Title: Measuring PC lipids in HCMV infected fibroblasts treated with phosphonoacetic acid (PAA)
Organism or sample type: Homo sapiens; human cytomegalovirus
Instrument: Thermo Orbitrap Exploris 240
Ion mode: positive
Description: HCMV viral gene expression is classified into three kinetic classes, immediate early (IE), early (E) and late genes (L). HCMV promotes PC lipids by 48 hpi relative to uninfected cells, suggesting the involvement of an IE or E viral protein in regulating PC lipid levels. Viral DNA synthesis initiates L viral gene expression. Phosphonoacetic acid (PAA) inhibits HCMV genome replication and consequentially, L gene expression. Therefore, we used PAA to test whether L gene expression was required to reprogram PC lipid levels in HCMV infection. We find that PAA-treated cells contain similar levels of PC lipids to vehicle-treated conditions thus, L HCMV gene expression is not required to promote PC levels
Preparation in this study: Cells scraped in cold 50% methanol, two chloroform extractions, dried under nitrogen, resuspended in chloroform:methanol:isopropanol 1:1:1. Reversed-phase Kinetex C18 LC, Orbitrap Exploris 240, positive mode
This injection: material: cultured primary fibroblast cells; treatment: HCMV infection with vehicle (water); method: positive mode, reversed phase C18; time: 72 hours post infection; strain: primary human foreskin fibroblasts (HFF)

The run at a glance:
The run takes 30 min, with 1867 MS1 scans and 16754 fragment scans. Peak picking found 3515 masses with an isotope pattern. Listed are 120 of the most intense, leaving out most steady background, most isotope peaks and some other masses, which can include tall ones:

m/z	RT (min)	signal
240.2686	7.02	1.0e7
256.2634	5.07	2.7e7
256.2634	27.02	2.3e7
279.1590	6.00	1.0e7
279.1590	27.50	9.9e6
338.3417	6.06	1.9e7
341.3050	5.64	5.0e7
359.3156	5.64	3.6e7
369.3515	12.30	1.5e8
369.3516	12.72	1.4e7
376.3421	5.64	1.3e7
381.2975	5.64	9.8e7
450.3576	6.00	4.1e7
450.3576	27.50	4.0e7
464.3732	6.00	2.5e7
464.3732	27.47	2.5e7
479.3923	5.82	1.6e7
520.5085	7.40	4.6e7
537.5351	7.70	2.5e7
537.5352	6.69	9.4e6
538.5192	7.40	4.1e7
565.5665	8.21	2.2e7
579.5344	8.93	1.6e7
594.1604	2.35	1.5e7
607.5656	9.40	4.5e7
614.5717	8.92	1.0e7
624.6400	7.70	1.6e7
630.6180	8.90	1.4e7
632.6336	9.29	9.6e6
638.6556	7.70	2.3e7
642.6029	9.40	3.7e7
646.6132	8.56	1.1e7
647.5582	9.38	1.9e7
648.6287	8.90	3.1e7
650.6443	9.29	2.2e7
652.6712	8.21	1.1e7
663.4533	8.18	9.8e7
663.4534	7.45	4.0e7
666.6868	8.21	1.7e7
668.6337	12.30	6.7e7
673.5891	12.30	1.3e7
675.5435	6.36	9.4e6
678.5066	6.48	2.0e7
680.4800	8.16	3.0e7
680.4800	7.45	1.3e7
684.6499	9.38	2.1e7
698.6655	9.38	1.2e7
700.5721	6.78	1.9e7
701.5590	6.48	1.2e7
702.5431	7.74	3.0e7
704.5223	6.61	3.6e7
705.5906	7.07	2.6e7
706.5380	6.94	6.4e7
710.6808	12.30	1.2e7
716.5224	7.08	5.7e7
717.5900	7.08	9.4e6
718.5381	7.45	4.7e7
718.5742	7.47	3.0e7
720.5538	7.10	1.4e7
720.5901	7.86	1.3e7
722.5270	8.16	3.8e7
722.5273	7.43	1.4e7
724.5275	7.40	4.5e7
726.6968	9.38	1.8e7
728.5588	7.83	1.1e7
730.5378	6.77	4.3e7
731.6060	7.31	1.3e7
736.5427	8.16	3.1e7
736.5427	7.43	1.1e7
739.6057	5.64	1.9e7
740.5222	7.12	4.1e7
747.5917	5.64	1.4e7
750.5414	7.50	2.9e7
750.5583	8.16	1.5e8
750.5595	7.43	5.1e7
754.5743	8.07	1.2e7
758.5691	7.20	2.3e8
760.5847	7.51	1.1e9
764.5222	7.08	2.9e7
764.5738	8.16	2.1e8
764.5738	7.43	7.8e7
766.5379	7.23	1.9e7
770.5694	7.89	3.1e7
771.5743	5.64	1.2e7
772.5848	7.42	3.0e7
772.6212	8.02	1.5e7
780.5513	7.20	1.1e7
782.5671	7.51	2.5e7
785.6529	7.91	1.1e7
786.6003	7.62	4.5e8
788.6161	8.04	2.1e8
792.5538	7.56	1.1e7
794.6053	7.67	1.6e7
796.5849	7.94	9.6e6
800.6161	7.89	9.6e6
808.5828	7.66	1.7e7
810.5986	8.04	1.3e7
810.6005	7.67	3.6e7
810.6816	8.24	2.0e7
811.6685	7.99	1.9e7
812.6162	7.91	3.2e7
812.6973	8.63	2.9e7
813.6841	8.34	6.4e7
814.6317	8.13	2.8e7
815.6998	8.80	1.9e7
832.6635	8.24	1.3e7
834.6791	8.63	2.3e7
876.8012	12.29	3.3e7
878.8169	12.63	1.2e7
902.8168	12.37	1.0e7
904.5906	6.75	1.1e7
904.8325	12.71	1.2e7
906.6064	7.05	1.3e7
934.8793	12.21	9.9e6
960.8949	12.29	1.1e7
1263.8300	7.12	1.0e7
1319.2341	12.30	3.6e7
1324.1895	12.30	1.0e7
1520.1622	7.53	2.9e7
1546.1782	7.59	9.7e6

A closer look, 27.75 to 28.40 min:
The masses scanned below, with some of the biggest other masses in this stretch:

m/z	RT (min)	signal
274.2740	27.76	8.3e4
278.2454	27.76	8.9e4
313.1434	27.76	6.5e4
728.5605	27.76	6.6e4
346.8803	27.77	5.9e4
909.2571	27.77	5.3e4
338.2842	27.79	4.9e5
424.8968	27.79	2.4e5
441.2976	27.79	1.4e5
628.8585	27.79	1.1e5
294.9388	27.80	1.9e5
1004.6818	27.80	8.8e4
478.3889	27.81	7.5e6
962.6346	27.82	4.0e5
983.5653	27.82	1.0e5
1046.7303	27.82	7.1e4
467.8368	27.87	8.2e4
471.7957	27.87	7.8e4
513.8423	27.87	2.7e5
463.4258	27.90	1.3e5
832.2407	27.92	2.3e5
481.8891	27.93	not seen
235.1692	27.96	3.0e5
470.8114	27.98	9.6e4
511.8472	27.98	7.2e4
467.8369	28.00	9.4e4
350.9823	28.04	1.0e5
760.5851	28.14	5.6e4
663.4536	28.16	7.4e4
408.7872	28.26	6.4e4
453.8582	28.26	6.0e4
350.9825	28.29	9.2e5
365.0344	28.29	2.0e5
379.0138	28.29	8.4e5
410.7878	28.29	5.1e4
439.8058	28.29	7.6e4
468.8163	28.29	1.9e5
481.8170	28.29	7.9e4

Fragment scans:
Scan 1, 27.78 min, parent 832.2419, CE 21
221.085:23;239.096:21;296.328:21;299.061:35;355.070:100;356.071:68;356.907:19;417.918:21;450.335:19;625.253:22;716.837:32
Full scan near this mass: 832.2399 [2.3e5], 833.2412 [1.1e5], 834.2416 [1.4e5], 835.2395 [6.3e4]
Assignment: Likely siloxane background ion. Confidence 0.95.

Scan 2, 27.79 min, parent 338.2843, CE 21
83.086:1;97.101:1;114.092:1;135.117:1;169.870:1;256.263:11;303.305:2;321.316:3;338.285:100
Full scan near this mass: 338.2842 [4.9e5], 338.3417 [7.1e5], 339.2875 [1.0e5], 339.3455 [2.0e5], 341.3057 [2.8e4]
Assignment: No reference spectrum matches. No confident formula. The spectrum may be mixed.

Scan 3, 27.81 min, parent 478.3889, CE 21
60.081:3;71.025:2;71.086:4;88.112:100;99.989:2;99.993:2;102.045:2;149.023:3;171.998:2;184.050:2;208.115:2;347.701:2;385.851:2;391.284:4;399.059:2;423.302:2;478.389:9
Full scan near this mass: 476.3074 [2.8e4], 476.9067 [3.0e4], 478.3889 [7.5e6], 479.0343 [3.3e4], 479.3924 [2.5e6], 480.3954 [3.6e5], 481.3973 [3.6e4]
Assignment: Tentative composition C29H52NO4+. Confidence 0.78.
Peaks:
- 71.086 C5H11+
- 88.112 C5H14N+
- 391.284 C24H39O4+
- 478.389 precursor

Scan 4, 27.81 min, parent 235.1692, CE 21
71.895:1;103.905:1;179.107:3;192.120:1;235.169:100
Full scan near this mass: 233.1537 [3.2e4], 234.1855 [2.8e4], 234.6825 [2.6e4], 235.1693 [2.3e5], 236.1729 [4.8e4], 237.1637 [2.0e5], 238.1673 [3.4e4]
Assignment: Tentative composition C15H23O2+.

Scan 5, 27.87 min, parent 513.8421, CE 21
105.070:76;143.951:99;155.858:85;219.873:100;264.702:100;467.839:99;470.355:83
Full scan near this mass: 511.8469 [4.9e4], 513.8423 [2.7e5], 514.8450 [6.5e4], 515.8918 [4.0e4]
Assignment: Likely inorganic or metal-containing ion. Confidence 0.65.

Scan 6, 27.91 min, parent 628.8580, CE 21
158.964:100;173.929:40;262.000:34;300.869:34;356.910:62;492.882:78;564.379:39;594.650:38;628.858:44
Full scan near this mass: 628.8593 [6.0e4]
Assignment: Likely inorganic or metal-containing ion. Confidence 0.65.

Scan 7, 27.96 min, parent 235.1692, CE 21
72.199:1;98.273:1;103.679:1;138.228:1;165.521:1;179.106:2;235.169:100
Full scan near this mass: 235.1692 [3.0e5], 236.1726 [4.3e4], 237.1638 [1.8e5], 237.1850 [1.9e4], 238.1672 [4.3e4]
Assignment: Composition C15H23O2+; not identified further. This scan alone may not settle the call.

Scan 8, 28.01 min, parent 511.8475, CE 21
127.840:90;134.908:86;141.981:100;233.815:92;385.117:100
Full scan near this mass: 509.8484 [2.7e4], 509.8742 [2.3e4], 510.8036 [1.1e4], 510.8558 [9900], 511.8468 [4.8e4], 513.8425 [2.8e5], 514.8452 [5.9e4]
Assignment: Likely inorganic or metal-containing ion. Confidence 0.65.

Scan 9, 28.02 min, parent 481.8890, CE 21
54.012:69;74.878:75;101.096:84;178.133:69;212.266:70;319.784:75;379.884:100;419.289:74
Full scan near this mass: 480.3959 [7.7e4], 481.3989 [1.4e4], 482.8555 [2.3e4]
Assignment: Likely inorganic or metal-containing ion. This scan alone may not settle the call. Confidence 0.78.

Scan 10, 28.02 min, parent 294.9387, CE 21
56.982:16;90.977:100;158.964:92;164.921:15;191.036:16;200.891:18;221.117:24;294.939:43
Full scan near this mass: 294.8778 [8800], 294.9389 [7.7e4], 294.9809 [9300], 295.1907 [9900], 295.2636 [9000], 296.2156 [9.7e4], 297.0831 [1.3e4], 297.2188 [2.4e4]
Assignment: Likely salt cluster ion. Confidence 0.80.

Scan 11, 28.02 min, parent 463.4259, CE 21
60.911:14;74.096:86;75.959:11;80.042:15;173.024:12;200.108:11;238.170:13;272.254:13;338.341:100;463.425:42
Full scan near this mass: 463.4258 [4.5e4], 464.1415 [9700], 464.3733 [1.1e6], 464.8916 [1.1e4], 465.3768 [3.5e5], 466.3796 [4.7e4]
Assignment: Tentative composition C29H55N2O2+. This scan alone may not settle the call. Confidence 0.89.
Peaks:
- 74.096 C4H12N+
- 338.341 C22H44NO+
- 463.425 precursor

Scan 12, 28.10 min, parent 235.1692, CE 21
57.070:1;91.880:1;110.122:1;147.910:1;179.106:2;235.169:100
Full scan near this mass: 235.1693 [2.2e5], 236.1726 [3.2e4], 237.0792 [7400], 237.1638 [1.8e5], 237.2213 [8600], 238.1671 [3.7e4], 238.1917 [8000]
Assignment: Composition C15H23O2+; not identified further. Confidence 0.95.
Ranked candidates for C15H22O2 [M+H]+:
- 3,5-Di-tert-butylsalicylaldehyde, CC(C)(C)c1cc(C=O)c(O)c(C(C)(C)C)c1 0.26
- 3,5-Ditert-butyl-4-hydroxybenzaldehyde, CC(C)(C)c1cc(C=O)cc(C(C)(C)C)c1O 0.06
- butan-2-yl 4-tert-butylbenzoate, CCC(C)OC(=O)c1ccc(C(C)(C)C)cc1 0.03
- other 0.65
Peaks:
- 57.070 C4H9+
- 179.106 C11H15O2+
- 235.169 precursor

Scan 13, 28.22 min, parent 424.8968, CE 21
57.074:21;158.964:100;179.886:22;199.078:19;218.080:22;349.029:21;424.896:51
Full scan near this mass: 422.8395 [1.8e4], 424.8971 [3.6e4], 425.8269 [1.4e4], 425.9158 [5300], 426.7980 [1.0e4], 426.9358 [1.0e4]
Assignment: Likely inorganic or metal-containing ion. This scan alone may not settle the call. Confidence 0.78.

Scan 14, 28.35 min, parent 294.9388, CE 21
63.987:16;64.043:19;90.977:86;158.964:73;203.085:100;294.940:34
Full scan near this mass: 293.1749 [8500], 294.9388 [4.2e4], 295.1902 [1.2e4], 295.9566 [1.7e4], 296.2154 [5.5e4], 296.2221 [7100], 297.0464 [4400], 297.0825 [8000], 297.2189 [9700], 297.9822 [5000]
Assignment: Likely salt cluster ion. Confidence 0.65.

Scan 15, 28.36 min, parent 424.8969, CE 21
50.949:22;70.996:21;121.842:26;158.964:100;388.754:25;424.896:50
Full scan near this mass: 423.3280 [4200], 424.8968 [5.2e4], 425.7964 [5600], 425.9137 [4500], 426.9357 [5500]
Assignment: Likely inorganic or metal-containing ion. Confidence 0.65.

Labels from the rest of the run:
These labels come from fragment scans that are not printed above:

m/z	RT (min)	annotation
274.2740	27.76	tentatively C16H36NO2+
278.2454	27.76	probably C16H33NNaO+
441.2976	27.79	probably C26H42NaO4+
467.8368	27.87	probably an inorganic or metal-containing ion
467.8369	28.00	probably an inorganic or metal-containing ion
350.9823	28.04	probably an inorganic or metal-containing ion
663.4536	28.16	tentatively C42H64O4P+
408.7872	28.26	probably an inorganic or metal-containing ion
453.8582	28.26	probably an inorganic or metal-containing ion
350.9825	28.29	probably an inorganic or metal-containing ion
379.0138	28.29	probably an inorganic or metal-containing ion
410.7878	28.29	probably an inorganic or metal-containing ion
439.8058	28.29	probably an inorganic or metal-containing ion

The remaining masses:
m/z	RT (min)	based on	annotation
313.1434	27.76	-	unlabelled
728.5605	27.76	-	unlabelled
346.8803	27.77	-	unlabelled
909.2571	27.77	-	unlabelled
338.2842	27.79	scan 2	unlabelled
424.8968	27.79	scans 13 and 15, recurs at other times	probably an inorganic or metal-containing ion (perhaps background, or a peak's tail)
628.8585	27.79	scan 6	probably an inorganic or metal-containing ion
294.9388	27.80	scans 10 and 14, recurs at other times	probably a salt cluster ion (perhaps background, or a peak's tail)
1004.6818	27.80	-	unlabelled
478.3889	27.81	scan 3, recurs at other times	tentatively C29H52NO4+ (perhaps background, or a peak's tail)
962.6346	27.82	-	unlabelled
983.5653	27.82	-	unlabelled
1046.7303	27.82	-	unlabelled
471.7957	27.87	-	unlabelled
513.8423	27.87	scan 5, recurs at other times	probably an inorganic or metal-containing ion (perhaps background, or a peak's tail)
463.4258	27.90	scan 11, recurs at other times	tentatively C29H55N2O2+ (perhaps background, or a peak's tail)
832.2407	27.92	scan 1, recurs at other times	probably a siloxane background ion (perhaps background, or a peak's tail)
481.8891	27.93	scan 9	probably an inorganic or metal-containing ion (not in the survey scan, so doubtful)
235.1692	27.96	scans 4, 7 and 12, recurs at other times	tentatively C15H23O2+ (perhaps background, or a peak's tail)
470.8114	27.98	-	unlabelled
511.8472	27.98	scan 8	probably an inorganic or metal-containing ion
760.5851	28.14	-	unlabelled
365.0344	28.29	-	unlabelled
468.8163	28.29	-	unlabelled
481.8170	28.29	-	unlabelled